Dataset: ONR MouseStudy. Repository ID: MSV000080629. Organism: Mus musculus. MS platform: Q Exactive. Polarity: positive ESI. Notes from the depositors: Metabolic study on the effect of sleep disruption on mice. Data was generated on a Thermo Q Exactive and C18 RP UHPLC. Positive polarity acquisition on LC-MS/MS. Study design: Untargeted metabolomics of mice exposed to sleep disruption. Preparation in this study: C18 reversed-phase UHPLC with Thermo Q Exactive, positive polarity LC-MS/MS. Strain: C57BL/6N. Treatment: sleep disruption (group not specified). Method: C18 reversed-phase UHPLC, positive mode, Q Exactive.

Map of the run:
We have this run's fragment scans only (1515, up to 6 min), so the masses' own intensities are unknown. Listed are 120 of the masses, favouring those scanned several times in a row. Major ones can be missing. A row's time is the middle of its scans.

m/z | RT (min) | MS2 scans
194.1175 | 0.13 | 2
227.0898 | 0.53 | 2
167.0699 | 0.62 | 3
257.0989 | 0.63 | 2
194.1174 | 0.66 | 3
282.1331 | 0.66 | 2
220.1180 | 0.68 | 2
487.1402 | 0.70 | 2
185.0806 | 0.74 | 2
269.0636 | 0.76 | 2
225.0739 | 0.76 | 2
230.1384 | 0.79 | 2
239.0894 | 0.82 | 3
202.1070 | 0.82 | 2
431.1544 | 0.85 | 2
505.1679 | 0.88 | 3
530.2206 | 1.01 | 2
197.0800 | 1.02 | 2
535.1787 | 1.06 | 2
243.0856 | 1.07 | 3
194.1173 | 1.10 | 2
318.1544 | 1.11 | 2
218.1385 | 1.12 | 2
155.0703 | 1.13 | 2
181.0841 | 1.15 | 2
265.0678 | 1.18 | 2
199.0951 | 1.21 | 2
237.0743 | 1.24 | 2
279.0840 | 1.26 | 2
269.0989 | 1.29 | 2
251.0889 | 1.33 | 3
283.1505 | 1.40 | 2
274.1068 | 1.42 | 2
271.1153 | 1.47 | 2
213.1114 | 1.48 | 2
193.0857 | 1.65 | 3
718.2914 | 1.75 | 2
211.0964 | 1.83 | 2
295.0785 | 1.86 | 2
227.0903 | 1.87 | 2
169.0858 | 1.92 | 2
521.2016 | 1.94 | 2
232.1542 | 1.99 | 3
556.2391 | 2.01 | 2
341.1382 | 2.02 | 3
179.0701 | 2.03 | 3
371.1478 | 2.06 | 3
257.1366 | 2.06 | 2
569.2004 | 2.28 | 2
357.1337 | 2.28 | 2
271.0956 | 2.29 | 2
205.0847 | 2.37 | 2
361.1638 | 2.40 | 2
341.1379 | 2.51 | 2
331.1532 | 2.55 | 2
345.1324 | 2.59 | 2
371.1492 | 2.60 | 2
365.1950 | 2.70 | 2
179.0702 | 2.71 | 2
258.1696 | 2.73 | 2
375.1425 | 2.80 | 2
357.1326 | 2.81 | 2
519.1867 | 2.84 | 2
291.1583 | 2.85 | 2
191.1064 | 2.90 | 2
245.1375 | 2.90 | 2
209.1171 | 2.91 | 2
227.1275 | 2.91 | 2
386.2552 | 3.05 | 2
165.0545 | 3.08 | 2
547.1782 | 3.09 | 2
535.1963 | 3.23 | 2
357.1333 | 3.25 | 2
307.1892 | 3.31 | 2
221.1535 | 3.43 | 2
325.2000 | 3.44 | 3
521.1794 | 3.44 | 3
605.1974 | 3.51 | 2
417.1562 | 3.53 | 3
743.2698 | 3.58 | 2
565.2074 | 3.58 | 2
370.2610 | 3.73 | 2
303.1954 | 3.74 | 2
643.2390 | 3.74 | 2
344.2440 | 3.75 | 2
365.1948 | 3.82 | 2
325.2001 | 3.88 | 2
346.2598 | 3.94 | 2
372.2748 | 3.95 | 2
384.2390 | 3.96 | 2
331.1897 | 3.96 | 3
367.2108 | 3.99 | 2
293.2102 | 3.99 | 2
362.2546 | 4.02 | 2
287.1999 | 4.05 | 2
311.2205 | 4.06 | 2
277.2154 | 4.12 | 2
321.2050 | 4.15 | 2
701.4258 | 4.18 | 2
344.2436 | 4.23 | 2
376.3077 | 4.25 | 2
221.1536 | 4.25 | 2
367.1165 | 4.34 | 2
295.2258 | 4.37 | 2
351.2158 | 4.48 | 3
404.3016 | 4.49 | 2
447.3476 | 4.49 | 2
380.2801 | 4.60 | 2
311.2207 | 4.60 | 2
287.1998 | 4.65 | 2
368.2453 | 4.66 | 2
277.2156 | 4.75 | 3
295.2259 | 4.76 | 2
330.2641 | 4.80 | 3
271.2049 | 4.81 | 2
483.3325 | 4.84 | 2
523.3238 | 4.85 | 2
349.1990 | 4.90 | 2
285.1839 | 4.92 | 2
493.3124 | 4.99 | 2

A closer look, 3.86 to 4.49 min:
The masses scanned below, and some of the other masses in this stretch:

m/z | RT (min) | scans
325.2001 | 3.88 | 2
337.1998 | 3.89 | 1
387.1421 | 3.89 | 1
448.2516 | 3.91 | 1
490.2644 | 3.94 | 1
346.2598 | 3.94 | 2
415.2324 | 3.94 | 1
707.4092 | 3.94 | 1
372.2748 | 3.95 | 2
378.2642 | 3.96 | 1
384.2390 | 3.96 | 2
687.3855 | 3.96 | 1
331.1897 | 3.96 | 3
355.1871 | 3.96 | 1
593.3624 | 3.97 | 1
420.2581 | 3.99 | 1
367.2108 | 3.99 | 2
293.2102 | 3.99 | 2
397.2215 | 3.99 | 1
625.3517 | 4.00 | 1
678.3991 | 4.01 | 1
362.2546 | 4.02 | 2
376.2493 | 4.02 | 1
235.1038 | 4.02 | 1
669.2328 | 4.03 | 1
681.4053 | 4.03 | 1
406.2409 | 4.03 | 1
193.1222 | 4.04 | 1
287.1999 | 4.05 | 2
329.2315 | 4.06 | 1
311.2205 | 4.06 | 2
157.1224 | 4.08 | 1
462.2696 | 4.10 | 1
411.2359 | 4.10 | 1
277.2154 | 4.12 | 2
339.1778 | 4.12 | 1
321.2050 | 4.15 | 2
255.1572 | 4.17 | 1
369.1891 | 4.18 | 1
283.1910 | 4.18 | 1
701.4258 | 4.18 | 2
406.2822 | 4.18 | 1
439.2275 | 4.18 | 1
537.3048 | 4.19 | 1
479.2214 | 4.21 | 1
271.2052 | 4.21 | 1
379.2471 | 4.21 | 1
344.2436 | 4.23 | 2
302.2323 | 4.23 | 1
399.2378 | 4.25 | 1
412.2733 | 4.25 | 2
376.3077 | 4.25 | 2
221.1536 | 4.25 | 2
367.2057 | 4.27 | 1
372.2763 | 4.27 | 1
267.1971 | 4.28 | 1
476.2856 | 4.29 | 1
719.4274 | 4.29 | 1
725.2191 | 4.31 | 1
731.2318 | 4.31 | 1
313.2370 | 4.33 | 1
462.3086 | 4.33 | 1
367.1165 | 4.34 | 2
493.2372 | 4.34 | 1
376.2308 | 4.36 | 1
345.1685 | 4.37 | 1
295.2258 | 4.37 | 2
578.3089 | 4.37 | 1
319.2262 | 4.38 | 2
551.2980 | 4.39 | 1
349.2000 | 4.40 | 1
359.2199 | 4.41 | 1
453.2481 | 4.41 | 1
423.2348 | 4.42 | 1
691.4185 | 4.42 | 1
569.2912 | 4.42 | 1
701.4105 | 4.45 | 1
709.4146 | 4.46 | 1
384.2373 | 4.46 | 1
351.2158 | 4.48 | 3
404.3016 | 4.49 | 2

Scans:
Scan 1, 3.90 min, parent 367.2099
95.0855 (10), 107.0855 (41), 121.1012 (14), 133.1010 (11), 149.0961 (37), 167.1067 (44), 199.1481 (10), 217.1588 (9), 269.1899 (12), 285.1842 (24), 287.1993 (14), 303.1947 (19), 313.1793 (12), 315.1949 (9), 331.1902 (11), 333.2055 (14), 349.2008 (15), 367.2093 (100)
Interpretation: Ion C20H31O6+, likely [M+H]+ of C20H30O6; structure open. Confidence 0.81.
Fragment ions: 95.0855 = C7H11+; 107.0855 = C8H11+; 121.1012 = C9H13+; 133.1010 = C10H13+; 149.0961 = C10H13O+; 167.1067 = C10H15O2+; 199.1481 = C15H19+; 217.1588 = C15H21O+; 269.1899 = C19H25O+; 285.1842 = C19H25O2+; 287.1993 = C19H27O2+; 303.1947 = C19H27O3+; 313.1793 = C20H25O3+; 331.1902 = C20H27O4+; 349.2008 = C20H29O5+; 367.2093 = C20H31O6+ (precursor)

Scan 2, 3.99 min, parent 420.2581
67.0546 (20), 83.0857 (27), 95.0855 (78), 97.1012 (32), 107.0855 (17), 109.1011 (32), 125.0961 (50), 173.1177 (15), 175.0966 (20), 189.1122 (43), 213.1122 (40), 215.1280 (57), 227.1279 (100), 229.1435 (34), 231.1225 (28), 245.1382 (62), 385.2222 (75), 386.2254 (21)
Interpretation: Tentative composition C20H38NO8+.
Fragment ions: 67.0546 = C5H7+; 83.0857 = C6H11+; 95.0855 = C7H11+; 97.1012 = C7H13+; 107.0855 = C8H11+; 109.1011 = C8H13+; 125.0961 = C8H13O+; 173.1177 = C9H17O3+; 175.0966 = C8H15O4+; 189.1122 = C9H17O4+; 213.1122 = C11H17O4+; 215.1280 = C11H19O4+; 227.1279 = C12H19O4+; 229.1435 = C12H21O4+; 231.1225 = C11H19O5+; 245.1382 = C12H21O5+; 385.2222 = C20H33O7+

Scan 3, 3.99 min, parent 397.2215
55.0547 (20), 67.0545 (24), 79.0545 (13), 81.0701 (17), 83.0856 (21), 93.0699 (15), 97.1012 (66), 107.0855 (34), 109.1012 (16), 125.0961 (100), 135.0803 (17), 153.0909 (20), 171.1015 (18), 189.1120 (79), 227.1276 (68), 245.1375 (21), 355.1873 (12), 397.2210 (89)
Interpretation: Tentative composition C21H33O7+. This ion alone may not settle the call. Confidence 0.89.
Fragment ions: 55.0547 = C4H7+; 67.0545 = C5H7+; 79.0545 = C6H7+; 81.0701 = C6H9+; 83.0856 = C6H11+; 93.0699 = C7H9+; 97.1012 = C7H13+; 107.0855 = C8H11+; 109.1012 = C8H13+; 125.0961 = C8H13O+; 135.0803 = C9H11O+; 153.0909 = C9H13O2+; 171.1015 = C9H15O3+; 189.1120 = C9H17O4+; 227.1276 = C12H19O4+; 245.1375 = C12H21O5+; 397.2210 = C21H33O7+ (precursor)

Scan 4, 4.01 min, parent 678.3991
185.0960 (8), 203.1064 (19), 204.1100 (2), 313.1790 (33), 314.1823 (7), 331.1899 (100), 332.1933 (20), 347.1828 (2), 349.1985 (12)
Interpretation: Tentative composition C40H56NO8+. This ion alone may not settle the call. Confidence 0.87.
Fragment ions: 185.0960 = C13H13O+; 203.1064 = C13H15O2+; 313.1790 = C20H25O3+; 331.1899 = C20H27O4+

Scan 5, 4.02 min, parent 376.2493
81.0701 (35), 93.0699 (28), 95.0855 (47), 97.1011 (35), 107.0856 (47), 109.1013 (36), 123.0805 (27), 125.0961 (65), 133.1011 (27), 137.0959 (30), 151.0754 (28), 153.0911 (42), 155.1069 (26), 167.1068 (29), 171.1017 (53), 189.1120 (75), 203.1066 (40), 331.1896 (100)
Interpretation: Ion C22H34NO4+, likely [M+NH4]+ of C22H30O4; structure open. This scan alone may not settle the call. Confidence 0.74.
Fragment ions: 81.0701 = C6H9+; 93.0699 = C7H9+; 95.0855 = C7H11+; 97.1011 = C7H13+; 107.0856 = C8H11+; 109.1013 = C8H13+; 123.0805 = C8H11O+; 125.0961 = C8H13O+; 133.1011 = C10H13+; 137.0959 = C9H13O+; 151.0754 = C9H11O2+; 153.0911 = C9H13O2+; 155.1069 = C9H15O2+; 167.1068 = C10H15O2+; 171.1017 = C9H15O3+; 189.1120 = C9H17O4+; 203.1066 = C13H15O2+; 331.1896 = C20H27O4+

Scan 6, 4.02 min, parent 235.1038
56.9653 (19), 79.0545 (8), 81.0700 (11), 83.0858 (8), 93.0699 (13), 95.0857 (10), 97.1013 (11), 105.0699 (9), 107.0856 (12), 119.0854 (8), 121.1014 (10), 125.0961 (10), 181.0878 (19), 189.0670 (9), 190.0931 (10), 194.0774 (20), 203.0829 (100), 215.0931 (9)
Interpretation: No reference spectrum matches. No formula scored well. Small ions: 125.0961 C8H13O+, 107.0856 C8H11+, 105.0699 C8H9+, 97.1013 C7H13+, 95.0857 C7H11+, 93.0699 C7H9+, 83.0858 C6H11+, 81.0700 C6H9+, 79.0545 C6H7+.

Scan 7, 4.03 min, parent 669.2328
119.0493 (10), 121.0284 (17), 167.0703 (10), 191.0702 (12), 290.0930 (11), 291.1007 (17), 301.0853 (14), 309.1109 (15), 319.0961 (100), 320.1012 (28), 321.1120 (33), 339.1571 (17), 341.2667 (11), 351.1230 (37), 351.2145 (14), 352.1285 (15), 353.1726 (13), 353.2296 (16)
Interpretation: Tentative composition C38H37O11+. Confidence 0.67.
Fragment ions: 119.0493 = C8H7O+; 121.0284 = C7H5O2+; 167.0703 = C9H11O3+; 191.0702 = C11H11O3+; 290.0930 = C19H14O3+•; 291.1007 = C19H15O3+; 301.0853 = C20H13O3+; 309.1109 = C19H17O4+; 319.0961 = C20H15O4+; 321.1120 = C20H17O4+; 351.1230 = C21H19O5+

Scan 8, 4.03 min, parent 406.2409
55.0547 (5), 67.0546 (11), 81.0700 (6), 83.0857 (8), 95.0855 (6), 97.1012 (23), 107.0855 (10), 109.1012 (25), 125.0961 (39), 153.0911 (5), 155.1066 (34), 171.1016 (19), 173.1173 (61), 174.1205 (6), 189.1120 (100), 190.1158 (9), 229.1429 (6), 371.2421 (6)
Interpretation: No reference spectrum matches. Formula candidates: C19H36NO8+ 0.14. Small ions: 109.1012 C8H13+, 107.0855 C8H11+, 97.1012 C7H13+, 95.0855 C7H11+, 83.0857 C6H11+, 81.0700 C6H9+, 67.0546 C5H7+.

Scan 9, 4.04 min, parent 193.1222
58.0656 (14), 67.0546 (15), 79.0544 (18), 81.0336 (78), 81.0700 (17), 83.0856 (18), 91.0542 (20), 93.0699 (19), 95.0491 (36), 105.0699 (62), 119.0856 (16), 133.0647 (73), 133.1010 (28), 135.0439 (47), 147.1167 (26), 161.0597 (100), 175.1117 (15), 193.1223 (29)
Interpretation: The ion is C12H17O2+. Confidence 0.99.
Fragment ions: 67.0546 = C5H7+; 79.0544 = C6H7+; 81.0336 = C5H5O+; 81.0700 = C6H9+; 83.0856 = C6H11+; 91.0542 = C7H7+; 93.0699 = C7H9+; 95.0491 = C6H7O+; 105.0699 = C8H9+; 119.0856 = C9H11+; 133.0647 = C9H9O+; 133.1010 = C10H13+; 135.0439 = C8H7O2+; 147.1167 = C11H15+; 175.1117 = C12H15O+; 193.1223 = C12H17O2+ (precursor)

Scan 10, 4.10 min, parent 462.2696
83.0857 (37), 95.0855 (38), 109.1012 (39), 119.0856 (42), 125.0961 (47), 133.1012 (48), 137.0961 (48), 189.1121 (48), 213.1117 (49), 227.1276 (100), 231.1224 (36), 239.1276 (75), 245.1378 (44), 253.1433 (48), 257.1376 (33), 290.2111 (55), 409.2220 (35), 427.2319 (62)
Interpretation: Ion C22H40NO9+, likely [M+NH4]+ of C22H36O9; structure open. Confidence 0.86.
Fragment ions: 83.0857 = C6H11+; 95.0855 = C7H11+; 109.1012 = C8H13+; 119.0856 = C9H11+; 125.0961 = C8H13O+; 133.1012 = C10H13+; 137.0961 = C9H13O+; 189.1121 = C9H17O4+; 213.1117 = C11H17O4+; 227.1276 = C12H19O4+; 231.1224 = C11H19O5+; 239.1276 = C13H19O4+; 245.1378 = C12H21O5+; 253.1433 = C14H21O4+; 257.1376 = C13H21O5+; 409.2220 = C22H33O7+; 427.2319 = C22H35O8+

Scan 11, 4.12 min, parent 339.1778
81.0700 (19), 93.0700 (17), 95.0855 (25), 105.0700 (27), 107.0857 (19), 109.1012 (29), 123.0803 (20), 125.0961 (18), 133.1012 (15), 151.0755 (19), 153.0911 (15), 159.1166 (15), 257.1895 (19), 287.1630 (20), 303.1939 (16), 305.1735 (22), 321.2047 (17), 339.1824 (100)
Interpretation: Tentative composition C18H27O6+. This ion alone may not settle the call. Confidence 0.77.
Fragment ions: 81.0700 = C6H9+; 93.0700 = C7H9+; 95.0855 = C7H11+; 105.0700 = C8H9+; 107.0857 = C8H11+; 109.1012 = C8H13+; 123.0803 = C8H11O+; 125.0961 = C8H13O+; 133.1012 = C10H13+; 151.0755 = C9H11O2+; 153.0911 = C9H13O2+; 159.1166 = C12H15+; 339.1824 = C18H27O6+ (precursor)

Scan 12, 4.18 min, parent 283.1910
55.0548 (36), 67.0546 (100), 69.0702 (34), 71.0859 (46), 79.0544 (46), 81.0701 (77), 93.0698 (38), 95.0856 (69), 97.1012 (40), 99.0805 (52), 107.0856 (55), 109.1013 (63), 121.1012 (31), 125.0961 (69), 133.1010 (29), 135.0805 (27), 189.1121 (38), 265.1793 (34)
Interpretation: The ion is C16H27O4+. Confidence 0.99.
Fragment ions: 55.0548 = C4H7+; 67.0546 = C5H7+; 69.0702 = C5H9+; 71.0859 = C5H11+; 79.0544 = C6H7+; 81.0701 = C6H9+; 93.0698 = C7H9+; 95.0856 = C7H11+; 97.1012 = C7H13+; 99.0805 = C6H11O+; 107.0856 = C8H11+; 109.1013 = C8H13+; 121.1012 = C9H13+; 125.0961 = C8H13O+; 133.1010 = C10H13+; 135.0805 = C9H11O+; 189.1121 = C9H17O4+; 265.1793 = C16H25O3+

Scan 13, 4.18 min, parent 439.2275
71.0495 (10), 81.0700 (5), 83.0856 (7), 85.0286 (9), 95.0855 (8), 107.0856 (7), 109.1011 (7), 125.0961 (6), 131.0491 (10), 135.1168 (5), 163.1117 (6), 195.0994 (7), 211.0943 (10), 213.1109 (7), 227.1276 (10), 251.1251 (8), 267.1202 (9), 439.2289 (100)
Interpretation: Ion C21H36NaO8+, likely [M+Na]+ of C21H36O8; structure open. Confidence 0.97.
Fragment ions: 71.0495 = C4H7O+; 81.0700 = C6H9+; 83.0856 = C6H11+; 85.0286 = C4H5O2+; 95.0855 = C7H11+; 107.0856 = C8H11+; 109.1011 = C8H13+; 125.0961 = C8H13O+; 131.0491 = C9H7O+; 135.1168 = C10H15+; 163.1117 = C11H15O+; 195.0994 = C9H16NaO3+; 211.0943 = C9H16NaO4+; 213.1109 = C9H18NaO4+; 227.1276 = C12H19O4+; 251.1251 = C12H20NaO4+; 267.1202 = C12H20NaO5+; 439.2289 = C21H36NaO8+ (precursor)

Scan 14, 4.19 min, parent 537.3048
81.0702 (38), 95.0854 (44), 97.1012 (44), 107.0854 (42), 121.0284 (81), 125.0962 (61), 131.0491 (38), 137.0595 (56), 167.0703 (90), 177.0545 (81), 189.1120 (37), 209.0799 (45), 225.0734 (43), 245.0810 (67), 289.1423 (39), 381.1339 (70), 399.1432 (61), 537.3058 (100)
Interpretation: Tentative composition C29H45O9+. Confidence 0.59.
Fragment ions: 81.0702 = C6H9+; 95.0854 = C7H11+; 97.1012 = C7H13+; 107.0854 = C8H11+; 121.0284 = C7H5O2+; 125.0962 = C8H13O+; 131.0491 = C9H7O+; 167.0703 = C9H11O3+; 177.0545 = C10H9O3+; 189.1120 = C9H17O4+; 209.0799 = C11H13O4+; 245.0810 = C14H13O4+; 289.1423 = C17H21O4+; 537.3058 = C29H45O9+ (precursor)

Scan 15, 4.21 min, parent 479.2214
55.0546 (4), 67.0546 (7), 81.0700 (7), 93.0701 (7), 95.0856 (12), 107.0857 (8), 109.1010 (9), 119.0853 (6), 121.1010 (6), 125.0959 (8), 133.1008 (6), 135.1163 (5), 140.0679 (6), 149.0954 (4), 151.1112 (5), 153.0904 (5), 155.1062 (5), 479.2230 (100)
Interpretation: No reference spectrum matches. Formula candidates: C32H31O4+ 0.70; C20H35N2O11+ 0.21. Under C32H31O4+: fragments: 155.1062 C9H15O2+, 153.0904 C9H13O2+, 151.1112 C10H15O+, 149.0954 C10H13O+, 135.1163 C10H15+, 133.1008 C10H13+, 125.0959 C8H13O+, 121.1010 C9H13+, 119.0853 C9H11+, 109.1010 C8H13+, 107.0857 C8H11+, 95.0856 C7H11+, 93.0701 C7H9+, 81.0700 C6H9+, 67.0546 C5H7+, 55.0546 C4H7+.

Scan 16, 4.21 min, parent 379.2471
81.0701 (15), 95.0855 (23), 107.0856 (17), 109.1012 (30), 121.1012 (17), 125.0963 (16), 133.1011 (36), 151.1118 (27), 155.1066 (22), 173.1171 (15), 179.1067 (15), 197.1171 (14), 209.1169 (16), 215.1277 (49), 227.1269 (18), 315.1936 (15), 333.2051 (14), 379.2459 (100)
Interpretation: The ion is C22H35O5+. Confidence 0.99.
Fragment ions: 81.0701 = C6H9+; 95.0855 = C7H11+; 107.0856 = C8H11+; 109.1012 = C8H13+; 121.1012 = C9H13+; 125.0963 = C8H13O+; 133.1011 = C10H13+; 151.1118 = C10H15O+; 155.1066 = C9H15O2+; 173.1171 = C9H17O3+; 179.1067 = C11H15O2+; 197.1171 = C11H17O3+; 209.1169 = C12H17O3+; 215.1277 = C11H19O4+; 227.1269 = C12H19O4+; 333.2051 = C20H29O4+; 379.2459 = C22H35O5+ (precursor)

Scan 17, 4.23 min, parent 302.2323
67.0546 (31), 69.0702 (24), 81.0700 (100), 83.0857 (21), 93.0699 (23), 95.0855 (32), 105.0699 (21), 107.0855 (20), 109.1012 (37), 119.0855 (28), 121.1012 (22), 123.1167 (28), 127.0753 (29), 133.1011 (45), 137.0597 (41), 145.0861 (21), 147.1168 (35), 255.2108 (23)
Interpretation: Ion C16H32NO4+, likely [M+NH4]+ of C16H28O4; structure open. Confidence 0.92.
Fragment ions: 67.0546 = C5H7+; 69.0702 = C5H9+; 81.0700 = C6H9+; 83.0857 = C6H11+; 93.0699 = C7H9+; 95.0855 = C7H11+; 105.0699 = C8H9+; 107.0855 = C8H11+; 109.1012 = C8H13+; 119.0855 = C9H11+; 121.1012 = C9H13+; 123.1167 = C9H15+; 127.0753 = C7H11O2+; 133.1011 = C10H13+; 145.0861 = C7H13O3+; 147.1168 = C11H15+

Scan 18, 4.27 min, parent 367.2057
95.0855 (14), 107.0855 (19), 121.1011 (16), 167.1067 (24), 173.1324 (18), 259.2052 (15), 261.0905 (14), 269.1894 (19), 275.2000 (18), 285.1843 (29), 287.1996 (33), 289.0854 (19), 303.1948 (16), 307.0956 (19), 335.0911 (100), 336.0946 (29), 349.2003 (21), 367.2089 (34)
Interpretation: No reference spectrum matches. No formula scored well. Small ions: 173.1324 C13H17+, 121.1011 C9H13+, 107.0855 C8H11+, 95.0855 C7H11+.

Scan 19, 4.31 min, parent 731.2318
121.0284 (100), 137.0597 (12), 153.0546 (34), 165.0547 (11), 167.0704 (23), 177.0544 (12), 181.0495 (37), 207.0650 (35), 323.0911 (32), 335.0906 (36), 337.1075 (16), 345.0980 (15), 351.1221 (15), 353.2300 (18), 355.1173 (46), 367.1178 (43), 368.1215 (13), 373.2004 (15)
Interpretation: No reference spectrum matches. Formula candidates: C39H39O14+ 0.63. Top candidate: [M+H]+ of C39H38O14. Under C39H39O14+: assigned ions: 373.2004 C22H29O5+, 367.1178 C21H19O6+, 355.1173 C20H19O6+, 351.1221 C21H19O5+, 345.0980 C18H17O7+, 337.1075 C20H17O5+, 335.0906 C20H15O5+, 323.0911 C19H15O5+, 207.0650 C11H11O4+, 181.0495 C9H9O4+, 177.0544 C10H9O3+, 167.0704 C9H11O3+, 165.0547 C9H9O3+, 153.0546 C8H9O3+, 121.0284 C7H5O2+.

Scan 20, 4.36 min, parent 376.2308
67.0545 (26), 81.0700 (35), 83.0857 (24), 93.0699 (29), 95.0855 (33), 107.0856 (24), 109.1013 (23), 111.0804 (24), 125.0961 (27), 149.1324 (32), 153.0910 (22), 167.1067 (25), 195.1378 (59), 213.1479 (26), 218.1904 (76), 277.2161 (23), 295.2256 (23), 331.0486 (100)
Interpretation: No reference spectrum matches. No formula scored well. Small ions: 149.1324 C11H17+, 109.1013 C8H13+, 107.0856 C8H11+, 95.0855 C7H11+, 93.0699 C7H9+, 83.0857 C6H11+, 81.0700 C6H9+, 67.0545 C5H7+.

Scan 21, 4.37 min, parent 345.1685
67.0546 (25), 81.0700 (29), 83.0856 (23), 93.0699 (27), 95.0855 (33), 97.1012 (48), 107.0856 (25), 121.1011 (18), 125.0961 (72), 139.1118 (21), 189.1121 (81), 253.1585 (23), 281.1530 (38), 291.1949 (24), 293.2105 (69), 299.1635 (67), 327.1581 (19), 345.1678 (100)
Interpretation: Tentative composition C20H25O5+. Confidence 0.89.
Fragment ions: 67.0546 = C5H7+; 81.0700 = C6H9+; 83.0856 = C6H11+; 93.0699 = C7H9+; 95.0855 = C7H11+; 97.1012 = C7H13+; 107.0856 = C8H11+; 121.1011 = C9H13+; 125.0961 = C8H13O+; 139.1118 = C9H15O+; 189.1121 = C9H17O4+; 253.1585 = C18H21O+; 281.1530 = C19H21O2+; 299.1635 = C19H23O3+; 327.1581 = C20H23O4+; 345.1678 = C20H25O5+ (precursor)

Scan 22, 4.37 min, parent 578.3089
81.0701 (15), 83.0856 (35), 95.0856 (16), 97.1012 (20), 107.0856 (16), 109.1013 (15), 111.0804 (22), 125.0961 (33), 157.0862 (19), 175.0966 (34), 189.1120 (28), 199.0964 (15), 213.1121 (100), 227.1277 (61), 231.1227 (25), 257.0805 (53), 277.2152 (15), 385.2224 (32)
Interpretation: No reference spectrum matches. Formula candidates: C27H49NO10P+ 0.40; C34H44NO7+ 0.11. Small ions: 157.0862 C8H13O3+, 109.1013 C8H13+, 107.0856 C8H11+, 97.1012 C7H13+, 95.0856 C7H11+, 83.0856 C6H11+, 81.0701 C6H9+.

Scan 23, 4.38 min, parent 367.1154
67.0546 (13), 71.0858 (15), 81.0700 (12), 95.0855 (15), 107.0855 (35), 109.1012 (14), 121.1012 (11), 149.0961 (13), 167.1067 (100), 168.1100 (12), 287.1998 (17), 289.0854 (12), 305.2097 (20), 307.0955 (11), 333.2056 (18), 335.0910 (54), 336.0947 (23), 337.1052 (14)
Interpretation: Tentative composition C19H20NaO6+. Confidence 0.59.
Structure candidates for C19H20O6 [M+Na]+, most likely first: Cerasidin, COc1ccc(C=CC(=O)c2c(O)cc(OC)cc2OC)c(OC)c1 0.10; COc1cc(O)c(C(=O)C=Cc2cccc(OC)c2OC)c(OC)c1 0.03; something else 0.87
Fragment ions: 67.0546 = C5H7+; 71.0858 = C5H11+; 81.0700 = C6H9+; 95.0855 = C7H11+; 107.0855 = C8H11+; 109.1012 = C8H13+; 121.1012 = C9H13+; 149.0961 = C10H13O+; 167.1067 = C10H15O2+; 289.0854 = C19H13O3+; 337.1052 = C18H18NaO5+

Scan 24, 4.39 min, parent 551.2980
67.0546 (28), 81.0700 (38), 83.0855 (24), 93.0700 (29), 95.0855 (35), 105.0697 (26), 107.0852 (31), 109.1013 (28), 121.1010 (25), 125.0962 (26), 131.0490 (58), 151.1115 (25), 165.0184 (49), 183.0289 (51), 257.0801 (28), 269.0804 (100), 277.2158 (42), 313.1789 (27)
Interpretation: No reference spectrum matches. Formula candidates: C33H43O7+ 0.26; C31H44NaO7+ 0.11. Small ions: 125.0962 C8H13O+, 121.1010 C9H13+, 109.1013 C8H13+, 107.0852 C8H11+, 105.0697 C8H9+, 95.0855 C7H11+, 93.0700 C7H9+, 83.0855 C6H11+, 81.0700 C6H9+, 67.0546 C5H7+.

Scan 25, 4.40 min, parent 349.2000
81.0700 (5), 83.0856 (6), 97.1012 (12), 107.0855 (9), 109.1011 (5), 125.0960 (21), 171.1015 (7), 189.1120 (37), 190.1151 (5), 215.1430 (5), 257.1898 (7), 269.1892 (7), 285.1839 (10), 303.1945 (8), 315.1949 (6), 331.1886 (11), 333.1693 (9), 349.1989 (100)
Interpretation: Tentative composition C18H30NaO5+. Confidence 0.77.
Fragment ions: 81.0700 = C6H9+; 83.0856 = C6H11+; 97.1012 = C7H13+; 107.0855 = C8H11+; 109.1011 = C8H13+; 125.0960 = C8H13O+; 171.1015 = C9H15O3+; 189.1120 = C9H17O4+; 215.1430 = C15H19O+; 257.1898 = C18H25O+; 285.1839 = C17H26NaO2+; 303.1945 = C17H28NaO3+; 331.1886 = C18H28NaO4+; 349.1989 = C18H30NaO5+ (precursor)

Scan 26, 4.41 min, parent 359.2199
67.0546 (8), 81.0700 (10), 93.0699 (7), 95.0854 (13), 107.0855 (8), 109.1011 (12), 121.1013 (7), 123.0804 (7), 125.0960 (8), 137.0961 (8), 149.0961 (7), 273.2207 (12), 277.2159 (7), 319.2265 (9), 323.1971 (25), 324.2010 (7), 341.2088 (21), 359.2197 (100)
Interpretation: Ion C20H32NaO4+, likely [M+Na]+ of C20H32O4; structure open. This scan alone may not settle the call. Confidence 0.89.
Structure candidates for C20H32O4 [M+Na]+, most likely first: Prostaglandin A1, CCCCCC(O)C=CC1C=CC(=O)C1CCCCCCC(=O)O 0.15; something else 0.85
Fragment ions: 67.0546 = C5H7+; 81.0700 = C6H9+; 93.0699 = C7H9+; 95.0854 = C7H11+; 107.0855 = C8H11+; 109.1011 = C8H13+; 121.1013 = C9H13+; 123.0804 = C8H11O+; 125.0960 = C8H13O+; 137.0961 = C9H13O+; 149.0961 = C10H13O+; 273.2207 = C19H29O+; 277.2159 = C18H29O2+; 319.2265 = C20H31O3+; 341.2088 = C20H30NaO3+; 359.2197 = C20H32NaO4+ (precursor)

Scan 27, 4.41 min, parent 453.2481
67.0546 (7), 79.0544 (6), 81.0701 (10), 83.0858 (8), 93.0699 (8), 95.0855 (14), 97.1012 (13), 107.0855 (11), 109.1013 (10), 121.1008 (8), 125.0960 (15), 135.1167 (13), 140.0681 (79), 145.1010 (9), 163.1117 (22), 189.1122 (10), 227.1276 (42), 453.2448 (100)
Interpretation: The ion at 227.1276 would be the monomer if this is a proton-bound dimer. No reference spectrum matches. No formula scored well. Small ions: 145.1010 C11H13+, 135.1167 C10H15+, 121.1008 C9H13+, 109.1013 C8H13+, 107.0855 C8H11+, 97.1012 C7H13+, 95.0855 C7H11+, 93.0699 C7H9+, 83.0858 C6H11+, 81.0701 C6H9+, 79.0544 C6H7+, 67.0546 C5H7+.

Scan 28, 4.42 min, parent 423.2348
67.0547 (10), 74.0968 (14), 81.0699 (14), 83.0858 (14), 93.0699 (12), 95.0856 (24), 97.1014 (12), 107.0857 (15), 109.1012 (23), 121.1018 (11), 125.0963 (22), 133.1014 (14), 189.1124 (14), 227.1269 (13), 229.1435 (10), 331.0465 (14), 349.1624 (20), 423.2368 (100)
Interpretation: Ion C21H36NaO7+, likely [M+Na]+ of C21H36O7; structure open. This scan alone may not settle the call. Confidence 0.73.
Fragment ions: 67.0547 = C5H7+; 81.0699 = C6H9+; 83.0858 = C6H11+; 93.0699 = C7H9+; 95.0856 = C7H11+; 97.1014 = C7H13+; 107.0857 = C8H11+; 109.1012 = C8H13+; 121.1018 = C9H13+; 125.0963 = C8H13O+; 133.1014 = C10H13+; 189.1124 = C9H17O4+; 227.1269 = C12H19O4+; 229.1435 = C12H21O4+; 349.1624 = C17H26NaO6+; 423.2368 = C21H36NaO7+ (precursor)

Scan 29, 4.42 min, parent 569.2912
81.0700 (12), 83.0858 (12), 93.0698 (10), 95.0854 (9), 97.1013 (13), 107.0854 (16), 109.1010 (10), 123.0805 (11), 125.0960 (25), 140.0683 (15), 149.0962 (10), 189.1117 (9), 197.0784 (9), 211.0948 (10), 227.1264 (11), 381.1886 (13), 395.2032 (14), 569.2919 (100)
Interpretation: Tentative composition C27H46NaO11+.
Fragment ions: 81.0700 = C6H9+; 83.0858 = C6H11+; 93.0698 = C7H9+; 95.0854 = C7H11+; 97.1013 = C7H13+; 107.0854 = C8H11+; 109.1010 = C8H13+; 123.0805 = C8H11O+; 125.0960 = C8H13O+; 149.0962 = C10H13O+; 189.1117 = C9H17O4+; 197.0784 = C8H14NaO4+; 211.0948 = C9H16NaO4+; 227.1264 = C10H20NaO4+; 395.2032 = C19H32NaO7+; 569.2919 = C27H46NaO11+ (precursor)

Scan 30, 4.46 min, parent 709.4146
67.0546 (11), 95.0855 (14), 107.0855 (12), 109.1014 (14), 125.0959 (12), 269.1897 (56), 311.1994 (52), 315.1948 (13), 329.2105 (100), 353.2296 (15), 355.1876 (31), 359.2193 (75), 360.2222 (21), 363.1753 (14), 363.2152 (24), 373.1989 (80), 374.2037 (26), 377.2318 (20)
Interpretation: Tentative composition C38H61O12+. Confidence 0.84.
Fragment ions: 67.0546 = C5H7+; 95.0855 = C7H11+; 107.0855 = C8H11+; 109.1014 = C8H13+; 125.0959 = C8H13O+; 269.1897 = C19H25O+; 311.1994 = C21H27O2+; 315.1948 = C20H27O3+; 329.2105 = C21H29O3+; 363.1753 = C27H23O+; 363.2152 = C21H31O5+; 373.1989 = C22H29O5+; 377.2318 = C22H33O5+

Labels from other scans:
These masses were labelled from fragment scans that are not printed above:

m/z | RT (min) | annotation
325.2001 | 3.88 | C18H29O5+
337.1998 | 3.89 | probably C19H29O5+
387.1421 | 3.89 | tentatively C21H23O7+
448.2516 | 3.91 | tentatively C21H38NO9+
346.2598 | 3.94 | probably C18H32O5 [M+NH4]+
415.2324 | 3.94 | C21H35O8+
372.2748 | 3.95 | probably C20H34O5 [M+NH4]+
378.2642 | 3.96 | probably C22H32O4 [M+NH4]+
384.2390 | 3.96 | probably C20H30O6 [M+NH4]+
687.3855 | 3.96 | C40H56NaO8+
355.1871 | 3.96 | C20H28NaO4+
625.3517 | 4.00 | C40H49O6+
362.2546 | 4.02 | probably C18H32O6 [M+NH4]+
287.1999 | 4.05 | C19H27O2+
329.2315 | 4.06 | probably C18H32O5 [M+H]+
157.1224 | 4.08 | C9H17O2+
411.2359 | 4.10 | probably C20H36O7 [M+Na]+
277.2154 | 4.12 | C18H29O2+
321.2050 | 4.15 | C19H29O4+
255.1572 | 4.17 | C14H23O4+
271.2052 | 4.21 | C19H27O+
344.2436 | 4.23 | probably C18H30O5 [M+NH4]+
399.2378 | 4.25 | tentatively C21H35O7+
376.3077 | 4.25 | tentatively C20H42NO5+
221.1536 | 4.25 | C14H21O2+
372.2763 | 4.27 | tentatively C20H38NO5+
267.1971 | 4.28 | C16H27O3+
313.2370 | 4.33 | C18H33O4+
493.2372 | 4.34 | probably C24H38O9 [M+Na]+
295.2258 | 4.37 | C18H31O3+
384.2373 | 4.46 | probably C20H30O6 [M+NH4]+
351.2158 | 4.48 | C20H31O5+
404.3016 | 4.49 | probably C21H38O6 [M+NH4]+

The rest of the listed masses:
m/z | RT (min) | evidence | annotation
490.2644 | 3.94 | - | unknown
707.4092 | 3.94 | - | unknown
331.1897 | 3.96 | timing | probably [M+H-2H2O]+ of the molecule that gives 367.2108 (C20H30O6)
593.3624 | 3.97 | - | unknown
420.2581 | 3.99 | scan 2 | tentatively C20H38NO8+
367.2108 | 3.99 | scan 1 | probably C20H30O6 [M+H]+
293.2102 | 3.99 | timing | probably [M+H-2H2O]+ of the molecule that gives 329.2315 (C18H32O5)
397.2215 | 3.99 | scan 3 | tentatively C21H33O7+
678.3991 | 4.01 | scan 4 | tentatively C40H56NO8+
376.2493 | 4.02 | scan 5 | probably C22H30O4 [M+NH4]+
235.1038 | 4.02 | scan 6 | unknown
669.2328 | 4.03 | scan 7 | tentatively C38H37O11+
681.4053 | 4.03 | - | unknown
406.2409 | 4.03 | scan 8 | unknown
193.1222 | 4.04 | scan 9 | C12H17O2+
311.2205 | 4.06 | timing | probably [M+H-H2O]+ of the molecule that gives 329.2315 (C18H32O5)
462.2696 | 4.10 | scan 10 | probably C22H36O9 [M+NH4]+
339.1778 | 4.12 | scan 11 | tentatively C18H27O6+
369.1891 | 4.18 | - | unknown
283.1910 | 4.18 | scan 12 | C16H27O4+
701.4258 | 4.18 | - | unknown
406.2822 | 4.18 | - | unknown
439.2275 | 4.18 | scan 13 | probably C21H36O8 [M+Na]+
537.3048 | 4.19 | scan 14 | tentatively C29H45O9+
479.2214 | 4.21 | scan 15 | unknown
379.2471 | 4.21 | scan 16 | C22H35O5+
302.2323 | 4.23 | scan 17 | probably C16H28O4 [M+NH4]+
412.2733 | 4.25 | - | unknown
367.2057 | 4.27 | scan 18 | unknown
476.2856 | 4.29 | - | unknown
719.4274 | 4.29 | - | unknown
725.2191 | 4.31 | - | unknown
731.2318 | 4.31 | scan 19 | unknown
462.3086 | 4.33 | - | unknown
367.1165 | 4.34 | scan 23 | tentatively C19H20NaO6+
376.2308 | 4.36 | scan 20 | unknown
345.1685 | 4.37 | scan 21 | tentatively C20H25O5+
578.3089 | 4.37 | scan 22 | unknown
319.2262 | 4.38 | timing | probably [M+H-H2O]+ of the molecule that gives 359.2199 (C20H32O4)
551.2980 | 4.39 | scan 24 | unknown
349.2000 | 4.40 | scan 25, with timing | tentatively C18H30NaO5+, though it may just be [M+H-H2O]+ of the molecule that gives 384.2373 (C20H30O6)
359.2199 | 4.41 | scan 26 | probably C20H32O4 [M+Na]+
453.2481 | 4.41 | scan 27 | unknown
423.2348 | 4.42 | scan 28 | probably C21H36O7 [M+Na]+
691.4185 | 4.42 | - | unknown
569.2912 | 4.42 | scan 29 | tentatively C27H46NaO11+
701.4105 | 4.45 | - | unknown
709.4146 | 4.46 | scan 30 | tentatively C38H61O12+

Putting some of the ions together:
- At 3.99 min, 2 masses probably come from one molecule, C20H30O6: 367.2108 [M+H]+ and 331.1897 [M+H-2H2O]+.
- At 4.06 min, 3 masses probably come from one molecule, C18H32O5: 329.2315 [M+H]+, 311.2205 [M+H-H2O]+ and 293.2102 [M+H-2H2O]+.
- At 4.41 min, 2 masses probably come from one molecule, C20H32O4: 359.2199 [M+Na]+ and 319.2262 [M+H-H2O]+.